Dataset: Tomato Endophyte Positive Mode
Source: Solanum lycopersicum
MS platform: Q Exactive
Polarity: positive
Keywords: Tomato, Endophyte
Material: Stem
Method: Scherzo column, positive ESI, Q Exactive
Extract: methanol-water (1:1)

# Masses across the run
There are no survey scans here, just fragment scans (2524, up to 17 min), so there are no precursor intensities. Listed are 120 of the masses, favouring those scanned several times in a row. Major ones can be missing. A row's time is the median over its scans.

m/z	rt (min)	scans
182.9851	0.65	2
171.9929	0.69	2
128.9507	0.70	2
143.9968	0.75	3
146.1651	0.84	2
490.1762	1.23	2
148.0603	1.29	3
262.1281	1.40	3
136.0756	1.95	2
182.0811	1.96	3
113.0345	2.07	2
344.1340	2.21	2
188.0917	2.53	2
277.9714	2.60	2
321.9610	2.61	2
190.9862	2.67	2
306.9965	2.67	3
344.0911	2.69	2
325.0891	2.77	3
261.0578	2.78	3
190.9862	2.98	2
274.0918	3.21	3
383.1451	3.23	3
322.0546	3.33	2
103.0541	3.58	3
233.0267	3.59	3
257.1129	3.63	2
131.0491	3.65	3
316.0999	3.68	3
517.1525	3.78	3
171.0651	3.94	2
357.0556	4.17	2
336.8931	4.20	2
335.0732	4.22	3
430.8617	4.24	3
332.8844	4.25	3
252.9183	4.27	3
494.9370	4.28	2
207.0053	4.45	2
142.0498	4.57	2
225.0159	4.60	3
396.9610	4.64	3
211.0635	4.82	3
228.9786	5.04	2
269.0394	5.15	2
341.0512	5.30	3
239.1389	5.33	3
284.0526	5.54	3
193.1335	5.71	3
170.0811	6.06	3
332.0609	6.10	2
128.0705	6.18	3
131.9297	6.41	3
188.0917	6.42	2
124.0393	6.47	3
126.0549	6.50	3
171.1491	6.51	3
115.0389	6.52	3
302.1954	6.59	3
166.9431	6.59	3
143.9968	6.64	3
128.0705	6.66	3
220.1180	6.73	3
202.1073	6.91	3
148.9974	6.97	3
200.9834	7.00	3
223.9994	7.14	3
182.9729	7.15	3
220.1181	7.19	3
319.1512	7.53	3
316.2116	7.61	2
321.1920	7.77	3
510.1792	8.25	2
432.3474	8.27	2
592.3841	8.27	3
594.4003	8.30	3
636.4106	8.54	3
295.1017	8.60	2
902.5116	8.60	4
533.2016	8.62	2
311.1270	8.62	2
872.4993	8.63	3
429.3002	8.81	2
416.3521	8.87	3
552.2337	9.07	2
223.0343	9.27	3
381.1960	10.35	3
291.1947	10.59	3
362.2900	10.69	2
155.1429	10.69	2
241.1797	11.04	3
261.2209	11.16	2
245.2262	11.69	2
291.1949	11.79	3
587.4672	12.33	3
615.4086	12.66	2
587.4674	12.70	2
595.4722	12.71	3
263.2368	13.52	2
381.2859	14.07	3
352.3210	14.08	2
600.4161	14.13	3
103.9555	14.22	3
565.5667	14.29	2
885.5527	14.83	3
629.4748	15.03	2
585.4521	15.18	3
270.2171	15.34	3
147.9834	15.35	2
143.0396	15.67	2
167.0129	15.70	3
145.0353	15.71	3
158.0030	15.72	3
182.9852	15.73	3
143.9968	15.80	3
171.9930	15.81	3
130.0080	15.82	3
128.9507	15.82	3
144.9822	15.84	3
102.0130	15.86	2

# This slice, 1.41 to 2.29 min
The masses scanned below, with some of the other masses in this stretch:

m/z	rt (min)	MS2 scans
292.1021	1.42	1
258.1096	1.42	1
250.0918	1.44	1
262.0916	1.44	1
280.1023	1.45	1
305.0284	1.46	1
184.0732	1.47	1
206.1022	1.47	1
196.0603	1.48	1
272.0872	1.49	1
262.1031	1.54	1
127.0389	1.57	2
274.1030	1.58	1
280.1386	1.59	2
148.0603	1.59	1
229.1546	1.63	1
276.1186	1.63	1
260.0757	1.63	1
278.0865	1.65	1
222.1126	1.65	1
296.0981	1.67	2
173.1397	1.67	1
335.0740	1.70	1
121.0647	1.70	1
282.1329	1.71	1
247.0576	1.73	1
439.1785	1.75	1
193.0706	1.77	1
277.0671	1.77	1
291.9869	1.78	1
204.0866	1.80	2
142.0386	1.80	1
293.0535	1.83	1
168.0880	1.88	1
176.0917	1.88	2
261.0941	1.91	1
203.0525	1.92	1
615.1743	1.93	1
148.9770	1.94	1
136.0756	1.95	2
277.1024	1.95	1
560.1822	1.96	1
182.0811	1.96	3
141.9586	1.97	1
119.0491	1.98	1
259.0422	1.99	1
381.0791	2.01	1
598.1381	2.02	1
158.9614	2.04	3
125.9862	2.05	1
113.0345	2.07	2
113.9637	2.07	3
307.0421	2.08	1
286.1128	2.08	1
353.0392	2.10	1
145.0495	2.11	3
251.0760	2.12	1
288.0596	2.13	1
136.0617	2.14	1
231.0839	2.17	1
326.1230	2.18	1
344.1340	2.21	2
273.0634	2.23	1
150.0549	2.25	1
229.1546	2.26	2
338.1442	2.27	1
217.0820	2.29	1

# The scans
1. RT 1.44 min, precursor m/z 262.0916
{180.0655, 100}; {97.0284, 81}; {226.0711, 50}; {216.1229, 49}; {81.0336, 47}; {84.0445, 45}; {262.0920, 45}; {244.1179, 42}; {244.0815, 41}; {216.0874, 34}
The ion is C10H16NO7+. Estimated probability 0.94.
Peak formulas, by exact mass:
- m/z 262.0920 C10H16NO7+ precursor
- m/z 244.0815 C10H14NO6+ loss of H2O
- m/z 226.0711 C10H12NO5+ loss of 2 H2O
- m/z 216.0874 C9H14NO5+ loss of CH2O2
- m/z 180.0655 C9H10NO3+
- m/z 97.0284 C5H5O2+ loss of C5H11NO5
- m/z 84.0445 C4H6NO+ loss of C6H10O6
- m/z 81.0336 C5H5O+ loss of C5H11NO6

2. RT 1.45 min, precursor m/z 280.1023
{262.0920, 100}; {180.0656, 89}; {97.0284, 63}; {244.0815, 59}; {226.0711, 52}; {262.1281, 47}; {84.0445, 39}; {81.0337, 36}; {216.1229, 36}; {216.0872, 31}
Likely formula C10H17NO8 ([M+H]+, ion C10H18NO8+). Estimated probability 0.97.
Peak formulas, by exact mass:
- m/z 262.0920 C10H16NO7+ loss of H2O
- m/z 244.0815 C10H14NO6+ loss of 2 H2O
- m/z 226.0711 C10H12NO5+ loss of 3 H2O
- m/z 216.0872 C9H14NO5+ loss of CH2O2 + H2O
- m/z 180.0656 C9H10NO3+
- m/z 97.0284 C5H5O2+ loss of C5H13NO6
- m/z 84.0445 C4H6NO+ loss of C6H12O7
- m/z 81.0337 C5H5O+ loss of C5H13NO7
Ranked candidates for C10H17NO8 [M+H]+:
- 7% O=C(O)CCC(NCC1(O)OCC(O)C1O)C(=O)O (in silico)
- 4% O=C(O)CCC(NCC(=O)C(O)C(O)CO)C(=O)O (in silico)
- 4% NC(CCC(=O)O)C(=O)OCC1OC(O)C(O)C1O
- 85% something else

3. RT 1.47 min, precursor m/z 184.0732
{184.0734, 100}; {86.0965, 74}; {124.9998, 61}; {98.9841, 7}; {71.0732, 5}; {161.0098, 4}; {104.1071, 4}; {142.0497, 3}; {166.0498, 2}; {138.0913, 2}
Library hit: Phosphocholine; C5H15NO4P; [M]+; C[N+](C)(C)CCOP(=O)(O)O. A positional isomer or stereoisomer could give the same spectrum.
Peak formulas, by exact mass:
- m/z 184.0734 C5H15NO4P+ precursor
- m/z 124.9998 C2H6O4P+ loss of C3H9N
- m/z 104.1071 C5H14NO+ choline
- m/z 98.9841 H4O4P+ loss of C5H11N
- m/z 86.0965 C5H12N+ loss of H3PO4

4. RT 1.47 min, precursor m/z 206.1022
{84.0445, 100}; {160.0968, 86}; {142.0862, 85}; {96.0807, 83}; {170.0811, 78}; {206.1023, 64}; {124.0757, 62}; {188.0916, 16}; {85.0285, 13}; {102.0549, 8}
Likely formula C8H15NO5 ([M+H]+, ion C8H16NO5+). Estimated probability 1.00. Likely class: Carboxylic acids and derivatives.
Peak formulas, by exact mass:
- m/z 206.1023 C8H16NO5+ precursor
- m/z 188.0916 C8H14NO4+ loss of H2O
- m/z 170.0811 C8H12NO3+ loss of 2 H2O
- m/z 160.0968 C7H14NO3+ loss of CH2O2
- m/z 142.0862 C7H12NO2+ loss of CH2O2 + H2O
- m/z 124.0757 C7H10NO+
- m/z 102.0549 C4H8NO2+ loss of C4H8O3
- m/z 96.0807 C6H10N+ loss of C2H6O5
- m/z 85.0285 C4H5O2+ loss of C4H11NO3
- m/z 84.0445 C4H6NO+ loss of C4H10O4

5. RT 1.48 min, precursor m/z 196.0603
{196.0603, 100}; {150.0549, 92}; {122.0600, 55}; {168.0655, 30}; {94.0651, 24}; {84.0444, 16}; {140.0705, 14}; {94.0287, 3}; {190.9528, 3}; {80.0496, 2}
The ion is C9H10NO4+. Estimated probability 1.00.
Peak formulas, by exact mass:
- m/z 196.0603 C9H10NO4+ precursor
- m/z 168.0655 C8H10NO3+ loss of CO
- m/z 150.0549 C8H8NO2+ loss of CH2O2
- m/z 140.0705 C7H10NO2+ loss of C2O2
- m/z 122.0600 C7H8NO+ loss of C2H2O3
- m/z 94.0651 C6H8N+ loss of C3H2O4
- m/z 84.0444 C4H6NO+ loss of C5H4O3

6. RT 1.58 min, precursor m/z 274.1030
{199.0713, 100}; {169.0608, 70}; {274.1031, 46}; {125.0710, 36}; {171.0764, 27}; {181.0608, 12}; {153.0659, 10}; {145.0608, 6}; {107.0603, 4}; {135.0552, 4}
Likely formula C10H15N3O6 ([M+H]+, ion C10H16N3O6+). Estimated probability 0.86.
Peak formulas, by exact mass:
- m/z 274.1031 C10H16N3O6+ precursor
- m/z 199.0713 C8H11N2O4+ loss of C2H5NO2
- m/z 181.0608 C8H9N2O3+ loss of C2H7NO3
- m/z 171.0764 C7H11N2O3+ loss of C3H5NO3
- m/z 169.0608 C7H9N2O3+ loss of C3H7NO3
- m/z 153.0659 C7H9N2O2+ loss of C3H7NO4
- m/z 145.0608 C5H9N2O3+ loss of C5H7NO3
- m/z 125.0710 C6H9N2O+ loss of C4H7NO5
- m/z 107.0603 C6H7N2+ loss of C4H9NO6

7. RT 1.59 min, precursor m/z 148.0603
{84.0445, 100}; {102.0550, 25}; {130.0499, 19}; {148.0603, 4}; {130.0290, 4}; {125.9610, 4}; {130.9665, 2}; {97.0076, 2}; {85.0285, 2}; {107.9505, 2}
C5H9NO4, seen as [M+H]+. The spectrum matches glutamic acid, C(CC(=O)O)C(N)C(=O)O (MSI level 2).
Peak formulas, by exact mass:
- m/z 148.0603 C5H10NO4+ precursor
- m/z 130.0499 C5H8NO3+ loss of H2O
- m/z 102.0550 C4H8NO2+ loss of CH2O2
- m/z 85.0285 C4H5O2+ loss of CH5NO2
- m/z 84.0445 C4H6NO+ loss of CH2O2 + H2O

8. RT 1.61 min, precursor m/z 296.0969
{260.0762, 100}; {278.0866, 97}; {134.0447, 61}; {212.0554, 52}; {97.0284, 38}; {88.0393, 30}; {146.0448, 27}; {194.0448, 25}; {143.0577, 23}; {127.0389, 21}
Likely formula C10H17NO9 ([M+H]+, ion C10H18NO9+). Estimated probability 1.00.
Peak formulas, by exact mass:
- m/z 278.0866 C10H16NO8+ loss of H2O
- m/z 260.0762 C10H14NO7+ loss of 2 H2O
- m/z 212.0554 C9H10NO5+
- m/z 194.0448 C9H8NO4+
- m/z 146.0448 C5H8NO4+ loss of C5H10O5
- m/z 134.0447 C4H8NO4+ loss of C6H10O5
- m/z 127.0389 C6H7O3+ loss of C4H11NO6
- m/z 97.0284 C5H5O2+ loss of C5H13NO7
- m/z 88.0393 C3H6NO2+
Ranked candidates for C10H17NO9 [M+H]+:
- 27% O=C(O)CC(NCC(=O)C(O)C(O)C(O)CO)C(=O)O
- 6% O=C(O)CC(NCC1(O)OC(CO)C(O)C1O)C(=O)O
- 67% something else

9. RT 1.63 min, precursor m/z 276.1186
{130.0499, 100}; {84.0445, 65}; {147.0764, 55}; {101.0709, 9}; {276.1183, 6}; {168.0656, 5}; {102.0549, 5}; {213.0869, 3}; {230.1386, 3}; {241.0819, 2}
Level 2: gamma-Glutamylglutamine | C10H17N3O6 | [M+H]+ | C(=O)(CCC(N)C(=O)O)NC(CCC(N)=O)C(=O)O Alternative with the same formula: Glu-Gln (NC(=O)CCC(NC(=O)C(N)CCC(=O)O)C(=O)O).
Peak formulas, by exact mass:
- m/z 276.1183 C10H18N3O6+ precursor
- m/z 241.0819 C10H13N2O5+ loss of H2O + NH3
- m/z 213.0869 C9H13N2O4+ loss of CH5NO2
- m/z 168.0656 C8H10NO3+ loss of C2H8N2O3
- m/z 147.0764 C5H11N2O3+ loss of C5H7NO3
- m/z 130.0499 C5H8NO3+ loss of C5H10N2O3
- m/z 102.0549 C4H8NO2+ loss of C6H10N2O4
- m/z 101.0709 C4H9N2O+ loss of C6H9NO5
- m/z 84.0445 C4H6NO+ loss of C6H12N2O5

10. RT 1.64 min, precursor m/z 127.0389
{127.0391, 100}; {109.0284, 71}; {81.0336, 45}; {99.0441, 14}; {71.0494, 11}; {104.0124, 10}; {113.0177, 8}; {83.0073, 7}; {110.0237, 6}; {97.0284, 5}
The ion is C6H7O3+. Estimated probability 1.00.
Peak formulas, by exact mass:
- m/z 127.0391 C6H7O3+ precursor
- m/z 109.0284 C6H5O2+ loss of H2O
- m/z 99.0441 C5H7O2+ loss of CO
- m/z 97.0284 C5H5O2+ loss of CH2O
- m/z 81.0336 C5H5O+ loss of CH2O2
- m/z 71.0494 C4H7O+ loss of C2O2

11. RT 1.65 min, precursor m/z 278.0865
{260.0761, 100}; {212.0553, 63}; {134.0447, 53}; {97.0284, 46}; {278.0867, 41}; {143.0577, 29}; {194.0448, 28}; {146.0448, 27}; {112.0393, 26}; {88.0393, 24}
Comes out with scan 8, and the two masses fit one molecule, C10H17NO9, as [M+H]+ there and [M+H-H2O]+ here. So this ion is probably C10H16NO8+.
Peak formulas, by exact mass:
- m/z 278.0867 C10H16NO8+ precursor
- m/z 260.0761 C10H14NO7+ loss of H2O
- m/z 212.0553 C9H10NO5+
- m/z 194.0448 C9H8NO4+
- m/z 146.0448 C5H8NO4+ loss of C5H8O4
- m/z 134.0447 C4H8NO4+ loss of C6H8O4
- m/z 112.0393 C5H6NO2+ loss of C5H10O6
- m/z 97.0284 C5H5O2+ loss of C5H11NO6
- m/z 88.0393 C3H6NO2+ loss of C7H10O6

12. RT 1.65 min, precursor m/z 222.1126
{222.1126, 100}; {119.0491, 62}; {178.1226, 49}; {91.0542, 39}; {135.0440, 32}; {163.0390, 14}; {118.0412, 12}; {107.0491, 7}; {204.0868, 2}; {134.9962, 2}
The ion is C12H16NO3+. Estimated probability 1.00.
Peak formulas, by exact mass:
- m/z 222.1126 C12H16NO3+ precursor
- m/z 178.1226 C11H16NO+ loss of CO2
- m/z 163.0390 C9H7O3+ loss of C3H9N
- m/z 135.0440 C8H7O2+ loss of C4H9NO
- m/z 119.0491 C8H7O+ loss of C4H9NO2
- m/z 118.0412 C8H6O+•
- m/z 107.0491 C7H7O+ loss of C5H9NO2
- m/z 91.0542 C7H7+ loss of C5H9NO3

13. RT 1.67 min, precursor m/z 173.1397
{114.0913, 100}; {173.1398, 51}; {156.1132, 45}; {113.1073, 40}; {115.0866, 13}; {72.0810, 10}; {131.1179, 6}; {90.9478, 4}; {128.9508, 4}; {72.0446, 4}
C7H16N4O, [M+H]+: Acetylagmatine or an isomer (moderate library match). CC(=O)NCCCCN=C(N)N.
Peak formulas, by exact mass:
- m/z 173.1398 C7H17N4O+ precursor
- m/z 156.1132 C7H14N3O+ loss of NH3
- m/z 131.1179 C6H15N2O+ loss of CH2N2
- m/z 115.0866 C5H11N2O+ loss of C2H6N2
- m/z 114.0913 C6H12NO+ loss of CH5N3
- m/z 113.1073 C6H13N2+ loss of CH4N2O

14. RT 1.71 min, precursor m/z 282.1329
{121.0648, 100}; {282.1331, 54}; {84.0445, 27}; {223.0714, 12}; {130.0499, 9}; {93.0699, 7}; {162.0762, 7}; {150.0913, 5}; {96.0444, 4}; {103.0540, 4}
The ion is C14H20NO5+. Estimated probability 0.96.
Peak formulas, by exact mass:
- m/z 282.1331 C14H20NO5+ precursor
- m/z 162.0762 C6H12NO4+ loss of C8H8O
- m/z 150.0913 C9H12NO+ loss of C5H8O4
- m/z 130.0499 C5H8NO3+ loss of C9H12O2
- m/z 121.0648 C8H9O+ loss of C6H11NO4
- m/z 96.0444 C5H6NO+ loss of C9H14O4
- m/z 93.0699 C7H9+ loss of C7H11NO5
- m/z 84.0445 C4H6NO+ loss of C10H14O4

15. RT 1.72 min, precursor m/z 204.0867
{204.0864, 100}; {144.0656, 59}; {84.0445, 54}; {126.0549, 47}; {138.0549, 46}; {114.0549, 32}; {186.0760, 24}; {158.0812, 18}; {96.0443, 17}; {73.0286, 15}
The ion is C8H14NO5+. Estimated probability 1.00.
Peak formulas, by exact mass:
- m/z 204.0864 C8H14NO5+ precursor
- m/z 186.0760 C8H12NO4+ loss of H2O
- m/z 158.0812 C7H12NO3+ loss of CH2O2
- m/z 144.0656 C6H10NO3+ loss of C2H4O2
- m/z 138.0549 C7H8NO2+
- m/z 126.0549 C6H8NO2+ loss of C2H6O3
- m/z 114.0549 C5H8NO2+ loss of C3H6O3
- m/z 96.0443 C5H6NO+ loss of C3H8O4
- m/z 84.0445 C4H6NO+ loss of C4H8O4
- m/z 73.0286 C3H5O2+ loss of C5H9NO3

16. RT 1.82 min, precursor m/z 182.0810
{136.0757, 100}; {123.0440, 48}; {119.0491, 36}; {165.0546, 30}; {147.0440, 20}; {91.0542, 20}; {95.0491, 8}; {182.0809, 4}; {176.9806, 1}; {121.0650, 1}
[M+H]+, C9H11NO3, NC(Cc1ccc(O)cc1)C(=O)O, Tyrosine [level 2]. Compound class: Carboxylic acids and derivatives.
Peak formulas, by exact mass:
- m/z 182.0809 C9H12NO3+ precursor
- m/z 165.0546 C9H9O3+ loss of NH3
- m/z 147.0440 C9H7O2+ loss of H2O + NH3
- m/z 136.0757 C8H10NO+ loss of CH2O2
- m/z 123.0440 C7H7O2+ loss of C2H5NO
- m/z 119.0491 C8H7O+ loss of CH5NO2
- m/z 95.0491 C6H7O+ loss of C3H5NO2
- m/z 91.0542 C7H7+ loss of C2H5NO3

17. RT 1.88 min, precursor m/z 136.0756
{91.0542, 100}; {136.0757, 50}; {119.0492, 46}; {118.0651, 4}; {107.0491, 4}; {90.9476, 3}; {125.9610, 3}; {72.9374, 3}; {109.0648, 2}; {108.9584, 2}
The ion is C8H10NO+. Possibly formed in the source. Estimated probability 1.00.
Peak formulas, by exact mass:
- m/z 136.0757 C8H10NO+ precursor
- m/z 119.0492 C8H7O+ loss of NH3
- m/z 118.0651 C8H8N+ loss of H2O
- m/z 91.0542 C7H7+ loss of CH3NO

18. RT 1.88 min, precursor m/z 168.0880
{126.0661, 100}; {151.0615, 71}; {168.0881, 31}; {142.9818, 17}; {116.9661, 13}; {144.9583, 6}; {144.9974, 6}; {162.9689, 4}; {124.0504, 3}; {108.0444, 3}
Likely formula C6H9N5O ([M+H]+, ion C6H10N5O+). Estimated probability 0.96.
Peak formulas, by exact mass:
- m/z 168.0881 C6H10N5O+ precursor
- m/z 151.0615 C6H7N4O+ loss of NH3
- m/z 126.0661 C5H8N3O+ loss of CH2N2

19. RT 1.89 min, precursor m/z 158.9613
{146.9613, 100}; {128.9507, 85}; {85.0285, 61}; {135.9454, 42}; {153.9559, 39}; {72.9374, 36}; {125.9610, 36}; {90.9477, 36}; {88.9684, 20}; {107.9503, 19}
Reads as salt cluster ion. Estimated probability 0.80.

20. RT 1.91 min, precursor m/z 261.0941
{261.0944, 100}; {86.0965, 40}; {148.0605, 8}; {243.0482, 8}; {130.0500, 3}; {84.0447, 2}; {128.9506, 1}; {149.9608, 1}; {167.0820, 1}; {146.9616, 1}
Small ions: 130.0500 C5H8NO3+, 86.0965 C5H12N+, 84.0447 C4H6NO+. Possible markers: 86.0965 (leucine or isoleucine immonium). Formula: undetermined. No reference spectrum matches.

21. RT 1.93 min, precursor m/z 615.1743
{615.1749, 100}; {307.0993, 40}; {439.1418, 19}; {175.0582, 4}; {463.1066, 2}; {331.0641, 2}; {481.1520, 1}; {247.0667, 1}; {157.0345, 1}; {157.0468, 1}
Likely formula C21H36O19 ([M+Na]+, ion C21H36NaO19+). Estimated probability 0.91.
Peak formulas, by exact mass:
- m/z 615.1749 C21H36NaO19+ precursor
- m/z 439.1418 C15H28NaO13+ loss of C6H8O6
- m/z 331.0641 C11H16NaO10+
- m/z 307.0993 C10H20NaO9+
- m/z 175.0582 C5H12NaO5+

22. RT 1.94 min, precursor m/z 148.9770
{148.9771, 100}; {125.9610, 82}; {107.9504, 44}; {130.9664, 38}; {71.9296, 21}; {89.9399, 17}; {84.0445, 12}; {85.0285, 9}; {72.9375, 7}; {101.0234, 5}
Likely iron adduct ion: FeC2H7NO3+. Estimated probability 0.97.

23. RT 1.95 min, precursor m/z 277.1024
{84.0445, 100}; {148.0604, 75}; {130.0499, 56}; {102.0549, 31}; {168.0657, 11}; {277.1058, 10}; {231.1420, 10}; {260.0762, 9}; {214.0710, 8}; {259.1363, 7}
Neutral formula C10H16N2O7 ([M+H]+); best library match .gamma.-Glutamyl-L-glutamic Acid, SMILES O=C(O)C(CCC(=O)O)NC(=O)CCC(N)C(=O)O.
Peak formulas, by exact mass:
- m/z 277.1058 C10H17N2O7+ precursor
- m/z 260.0762 C10H14NO7+ loss of NH3
- m/z 214.0710 C9H12NO5+ loss of CH5NO2
- m/z 168.0657 C8H10NO3+ loss of C2H7NO4
- m/z 148.0604 C5H10NO4+ (*NC(CCC(=O)O)C(=O)O)
- m/z 130.0499 C5H8NO3+ (*C(=O)CCC(N)C(=O)O)
- m/z 102.0549 C4H8NO2+ (*CCC(N)C(=O)O)
- m/z 84.0445 C4H6NO+ loss of C6H11NO6

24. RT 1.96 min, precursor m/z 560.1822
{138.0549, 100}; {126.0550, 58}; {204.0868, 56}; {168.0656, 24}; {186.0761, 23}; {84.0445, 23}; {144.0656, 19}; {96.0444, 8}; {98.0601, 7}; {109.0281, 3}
The ion is C20H34NO17+. Estimated probability 0.99. Likely class: Organooxygen compounds.
Peak formulas, by exact mass:
- m/z 204.0868 C8H14NO5+
- m/z 186.0761 C8H12NO4+
- m/z 168.0656 C8H10NO3+
- m/z 144.0656 C6H10NO3+
- m/z 138.0549 C7H8NO2+
- m/z 126.0550 C6H8NO2+
- m/z 98.0601 C5H8NO+
- m/z 96.0444 C5H6NO+
- m/z 84.0445 C4H6NO+

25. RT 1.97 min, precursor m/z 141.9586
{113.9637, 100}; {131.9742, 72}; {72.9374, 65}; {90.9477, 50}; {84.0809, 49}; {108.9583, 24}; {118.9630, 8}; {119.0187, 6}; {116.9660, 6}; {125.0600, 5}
Reads as inorganic or metal-containing ion. Estimated probability 0.80.

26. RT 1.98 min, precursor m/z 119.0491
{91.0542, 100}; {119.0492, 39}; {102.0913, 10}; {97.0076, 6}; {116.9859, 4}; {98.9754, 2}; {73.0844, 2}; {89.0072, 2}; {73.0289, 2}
The ion is C8H7O+. This scan alone may not settle the call. Estimated probability 0.97.
Peak formulas, by exact mass:
- m/z 119.0492 C8H7O+ precursor
- m/z 91.0542 C7H7+ loss of CO
Ranked candidates for C8H8O2 [M+H-H2O]+:
- 46% Phenylacetic acid, O=C(O)Cc1ccccc1
- 54% something else

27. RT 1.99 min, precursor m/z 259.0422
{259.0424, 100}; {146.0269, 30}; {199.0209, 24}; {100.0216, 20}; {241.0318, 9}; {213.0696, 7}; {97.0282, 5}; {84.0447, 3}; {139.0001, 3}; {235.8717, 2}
Likely formula C8H12O8 ([M+Na]+, ion C8H12NaO8+).

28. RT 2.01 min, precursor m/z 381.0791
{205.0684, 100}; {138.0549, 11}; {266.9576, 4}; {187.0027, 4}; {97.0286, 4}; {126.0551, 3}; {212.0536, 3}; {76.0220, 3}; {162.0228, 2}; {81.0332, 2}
Formula candidates: C13H21N2O7S2+, score 0.11. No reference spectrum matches.

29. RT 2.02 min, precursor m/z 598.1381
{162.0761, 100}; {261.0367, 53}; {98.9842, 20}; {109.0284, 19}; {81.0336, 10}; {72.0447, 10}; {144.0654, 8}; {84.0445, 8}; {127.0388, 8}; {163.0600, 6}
The ion is C18H33NO19P+. Estimated probability 0.94. Likely class: Organooxygen compounds.
Peak formulas, by exact mass:
- m/z 261.0367 C6H14O9P+
- m/z 163.0600 C6H11O5+
- m/z 162.0761 C6H12NO4+
- m/z 144.0654 C6H10NO3+
- m/z 127.0388 C6H7O3+
- m/z 109.0284 C6H5O2+
- m/z 98.9842 H4O4P+
- m/z 84.0445 C4H6NO+
- m/z 81.0336 C5H5O+
- m/z 72.0447 C3H6NO+

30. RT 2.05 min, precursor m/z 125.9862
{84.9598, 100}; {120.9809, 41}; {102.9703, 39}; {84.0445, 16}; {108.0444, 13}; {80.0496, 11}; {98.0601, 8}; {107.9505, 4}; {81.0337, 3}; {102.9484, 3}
Likely calcium adduct ion: CaC3H4NO2+. Estimated probability 0.65.

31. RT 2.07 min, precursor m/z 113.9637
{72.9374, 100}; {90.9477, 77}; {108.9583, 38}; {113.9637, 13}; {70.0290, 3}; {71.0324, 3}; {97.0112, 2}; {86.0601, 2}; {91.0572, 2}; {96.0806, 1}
Likely iron adduct ion: FeC2H4NO+. Estimated probability 0.97.

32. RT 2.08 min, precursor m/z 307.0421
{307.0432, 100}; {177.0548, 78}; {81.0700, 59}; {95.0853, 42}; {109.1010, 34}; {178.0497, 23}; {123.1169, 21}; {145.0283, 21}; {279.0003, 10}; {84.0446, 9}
Small ions: 95.0853 C7H11+, 84.0446 C4H6NO+, 81.0700 C6H9+. Formula: undetermined. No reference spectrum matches.

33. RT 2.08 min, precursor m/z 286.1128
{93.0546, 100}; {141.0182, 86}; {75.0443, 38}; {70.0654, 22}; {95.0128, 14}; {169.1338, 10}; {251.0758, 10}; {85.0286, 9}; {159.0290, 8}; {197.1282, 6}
The ion is C9H20NO9+. Estimated probability 0.99.
Peak formulas, by exact mass:
- m/z 251.0758 C9H15O8+ loss of H2O + NH3
- m/z 159.0290 C6H7O5+
- m/z 141.0182 C6H5O4+
- m/z 95.0128 C5H3O2+
- m/z 93.0546 C3H9O3+ loss of C6H11NO6
- m/z 85.0286 C4H5O2+
- m/z 75.0443 C3H7O2+

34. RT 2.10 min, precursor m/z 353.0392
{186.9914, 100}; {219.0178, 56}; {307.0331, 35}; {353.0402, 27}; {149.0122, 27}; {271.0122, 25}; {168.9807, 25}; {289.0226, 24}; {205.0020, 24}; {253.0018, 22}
Reads as metal adduct ion. Estimated probability 0.88.

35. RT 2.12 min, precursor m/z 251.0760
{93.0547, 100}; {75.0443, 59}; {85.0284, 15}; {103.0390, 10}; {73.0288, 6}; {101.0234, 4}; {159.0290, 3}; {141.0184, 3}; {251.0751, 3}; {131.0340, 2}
Best ion formula, uncertain: C9H15O8+. Estimated probability 0.76.
Peak formulas, by exact mass:
- m/z 251.0751 C9H15O8+ precursor
- m/z 103.0390 C4H7O3+ loss of C5H8O5
- m/z 93.0547 C3H9O3+ loss of C6H6O5
- m/z 85.0284 C4H5O2+ loss of C5H10O6
- m/z 75.0443 C3H7O2+ loss of C6H8O6
- m/z 73.0288 C3H5O2+ loss of C6H10O6
Ranked candidates for C9H14O8 [M+H]+:
- 19% O=C1OC(C(O)CO)C(OCC(O)CO)=C1O
- 12% O=C1OC(C(O)CO)C(O)=C1OCC(O)CO
- 5% O=C1OC(C(CO)OCC(O)CO)C(O)=C1O
- 64% something else

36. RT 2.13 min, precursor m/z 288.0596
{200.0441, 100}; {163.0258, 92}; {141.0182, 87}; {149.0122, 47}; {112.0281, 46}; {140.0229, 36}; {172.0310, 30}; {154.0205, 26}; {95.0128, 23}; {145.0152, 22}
Precursor loses C6H8O6 to 112.0281. Small ions: 95.0128 C5H3O2+. Formula: undetermined. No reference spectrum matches.

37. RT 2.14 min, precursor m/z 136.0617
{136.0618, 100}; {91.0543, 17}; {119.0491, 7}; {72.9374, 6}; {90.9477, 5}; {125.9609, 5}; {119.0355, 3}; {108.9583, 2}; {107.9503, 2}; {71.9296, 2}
Best ion formula, uncertain: C5H6N5+.

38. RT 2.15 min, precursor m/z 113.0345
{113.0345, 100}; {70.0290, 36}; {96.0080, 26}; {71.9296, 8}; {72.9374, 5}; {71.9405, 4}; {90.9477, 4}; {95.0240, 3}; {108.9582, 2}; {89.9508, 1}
C4H4N2O2, seen as [M+H]+. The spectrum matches Uracil, O=c1cc[nH]c(=O)[nH]1 (MSI level 2). (Diazines).
Peak formulas, by exact mass:
- m/z 113.0345 C4H5N2O2+ precursor
- m/z 96.0080 C4H2NO2+ loss of NH3
- m/z 95.0240 C4H3N2O+ loss of H2O
- m/z 70.0290 C3H4NO+ loss of HNCO

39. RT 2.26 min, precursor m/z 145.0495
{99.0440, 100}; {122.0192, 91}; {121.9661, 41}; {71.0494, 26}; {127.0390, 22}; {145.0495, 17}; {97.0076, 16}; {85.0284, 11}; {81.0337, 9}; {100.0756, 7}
The ion is C6H9O4+. Estimated probability 1.00.
Peak formulas, by exact mass:
- m/z 145.0495 C6H9O4+ precursor
- m/z 127.0390 C6H7O3+ loss of H2O
- m/z 99.0440 C5H7O2+ loss of CH2O2
- m/z 85.0284 C4H5O2+ loss of C2H4O2
- m/z 81.0337 C5H5O+ loss of CH2O2 + H2O
- m/z 71.0494 C4H7O+ loss of C2H2O3

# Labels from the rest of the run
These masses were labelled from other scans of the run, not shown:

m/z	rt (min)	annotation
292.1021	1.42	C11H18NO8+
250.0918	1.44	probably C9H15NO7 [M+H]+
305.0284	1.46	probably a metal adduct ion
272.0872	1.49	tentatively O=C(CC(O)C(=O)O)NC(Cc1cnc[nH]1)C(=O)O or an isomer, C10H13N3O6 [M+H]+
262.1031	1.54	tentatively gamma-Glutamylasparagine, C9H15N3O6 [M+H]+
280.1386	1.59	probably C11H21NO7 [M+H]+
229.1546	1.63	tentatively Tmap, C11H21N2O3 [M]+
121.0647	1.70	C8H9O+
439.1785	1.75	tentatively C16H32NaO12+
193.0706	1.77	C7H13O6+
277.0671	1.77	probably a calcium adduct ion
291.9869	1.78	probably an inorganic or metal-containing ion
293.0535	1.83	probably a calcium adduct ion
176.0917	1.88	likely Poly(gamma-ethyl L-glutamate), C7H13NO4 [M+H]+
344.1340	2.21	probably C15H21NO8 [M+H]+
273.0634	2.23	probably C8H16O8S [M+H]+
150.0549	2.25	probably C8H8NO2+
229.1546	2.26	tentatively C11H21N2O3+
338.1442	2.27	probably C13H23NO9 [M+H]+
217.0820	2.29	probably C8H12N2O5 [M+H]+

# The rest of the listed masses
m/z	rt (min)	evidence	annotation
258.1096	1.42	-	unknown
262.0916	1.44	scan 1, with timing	probably [M+H-H2O]+ of the molecule that gives 280.1023 (C10H17NO8)
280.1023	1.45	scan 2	probably C10H17NO8 [M+H]+
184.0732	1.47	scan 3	putatively Phosphocholine, C5H15NO4P [M]+
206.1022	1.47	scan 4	probably C8H15NO5 [M+H]+
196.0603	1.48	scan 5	C9H10NO4+
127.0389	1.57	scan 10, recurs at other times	C6H7O3+ (perhaps background, or a peak's tail)
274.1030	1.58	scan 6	probably C10H15N3O6 [M+H]+
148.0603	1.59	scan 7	putatively glutamic acid, C5H9NO4 [M+H]+
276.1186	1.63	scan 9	putatively gamma-Glutamylglutamine or an isomer, C10H17N3O6 [M+H]+
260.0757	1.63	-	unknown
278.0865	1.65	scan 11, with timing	probably [M+H-H2O]+ of the molecule that gives 296.0981 (C10H17NO9)
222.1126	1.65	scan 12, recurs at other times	C12H16NO3+ (perhaps background, or a peak's tail)
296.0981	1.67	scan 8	probably C10H17NO9 [M+H]+
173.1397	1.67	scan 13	tentatively Acetylagmatine or an isomer, C7H16N4O [M+H]+
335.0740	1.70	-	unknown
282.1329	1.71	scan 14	C14H20NO5+
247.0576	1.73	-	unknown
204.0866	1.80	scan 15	C8H14NO5+
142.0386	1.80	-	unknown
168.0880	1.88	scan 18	probably C6H9N5O [M+H]+
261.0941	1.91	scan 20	unknown
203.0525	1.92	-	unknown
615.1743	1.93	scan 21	probably C21H36O19 [M+Na]+
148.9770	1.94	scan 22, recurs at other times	probably an iron adduct ion (perhaps background, or a peak's tail)
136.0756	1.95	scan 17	C8H10NO+
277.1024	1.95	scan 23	putatively .gamma.-Glutamyl-L-glutamic Acid, C10H16N2O7 [M+H]+
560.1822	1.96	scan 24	C20H34NO17+
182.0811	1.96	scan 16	putatively Tyrosine, C9H11NO3 [M+H]+
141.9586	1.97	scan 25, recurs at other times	probably an inorganic or metal-containing ion (perhaps background, or a peak's tail)
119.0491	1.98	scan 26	probably C8H7O+
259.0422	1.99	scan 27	probably C8H12O8 [M+Na]+
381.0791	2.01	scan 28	unknown
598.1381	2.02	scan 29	C18H33NO19P+
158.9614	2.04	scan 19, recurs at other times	probably a salt cluster ion (perhaps background, or a peak's tail)
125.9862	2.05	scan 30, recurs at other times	probably a calcium adduct ion (perhaps background, or a peak's tail)
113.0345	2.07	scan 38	putatively Uracil, C4H4N2O2 [M+H]+
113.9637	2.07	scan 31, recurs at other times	probably an iron adduct ion (perhaps background, or a peak's tail)
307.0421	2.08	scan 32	unknown
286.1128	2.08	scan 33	C9H20NO9+
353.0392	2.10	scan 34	probably a metal adduct ion
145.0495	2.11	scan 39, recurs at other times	C6H9O4+ (perhaps background, or a peak's tail)
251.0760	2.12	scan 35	tentatively C9H15O8+
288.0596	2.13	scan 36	unknown
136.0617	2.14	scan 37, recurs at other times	tentatively C5H6N5+ (perhaps background, or a peak's tail)
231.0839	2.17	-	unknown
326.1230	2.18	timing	probably [M+H-H2O]+ of the molecule that gives 344.1340 (C15H21NO8)

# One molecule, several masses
- At 1.45 min, 2 masses probably come from one molecule, C10H17NO8: 280.1023 [M+H]+ and 262.0916 [M+H-H2O]+.
- At 1.67 min, 2 masses probably come from one molecule, C10H17NO9: 296.0981 [M+H]+ and 278.0865 [M+H-H2O]+.
- At 2.21 min, 2 masses probably come from one molecule, C15H21NO8: 344.1340 [M+H]+ and 326.1230 [M+H-H2O]+.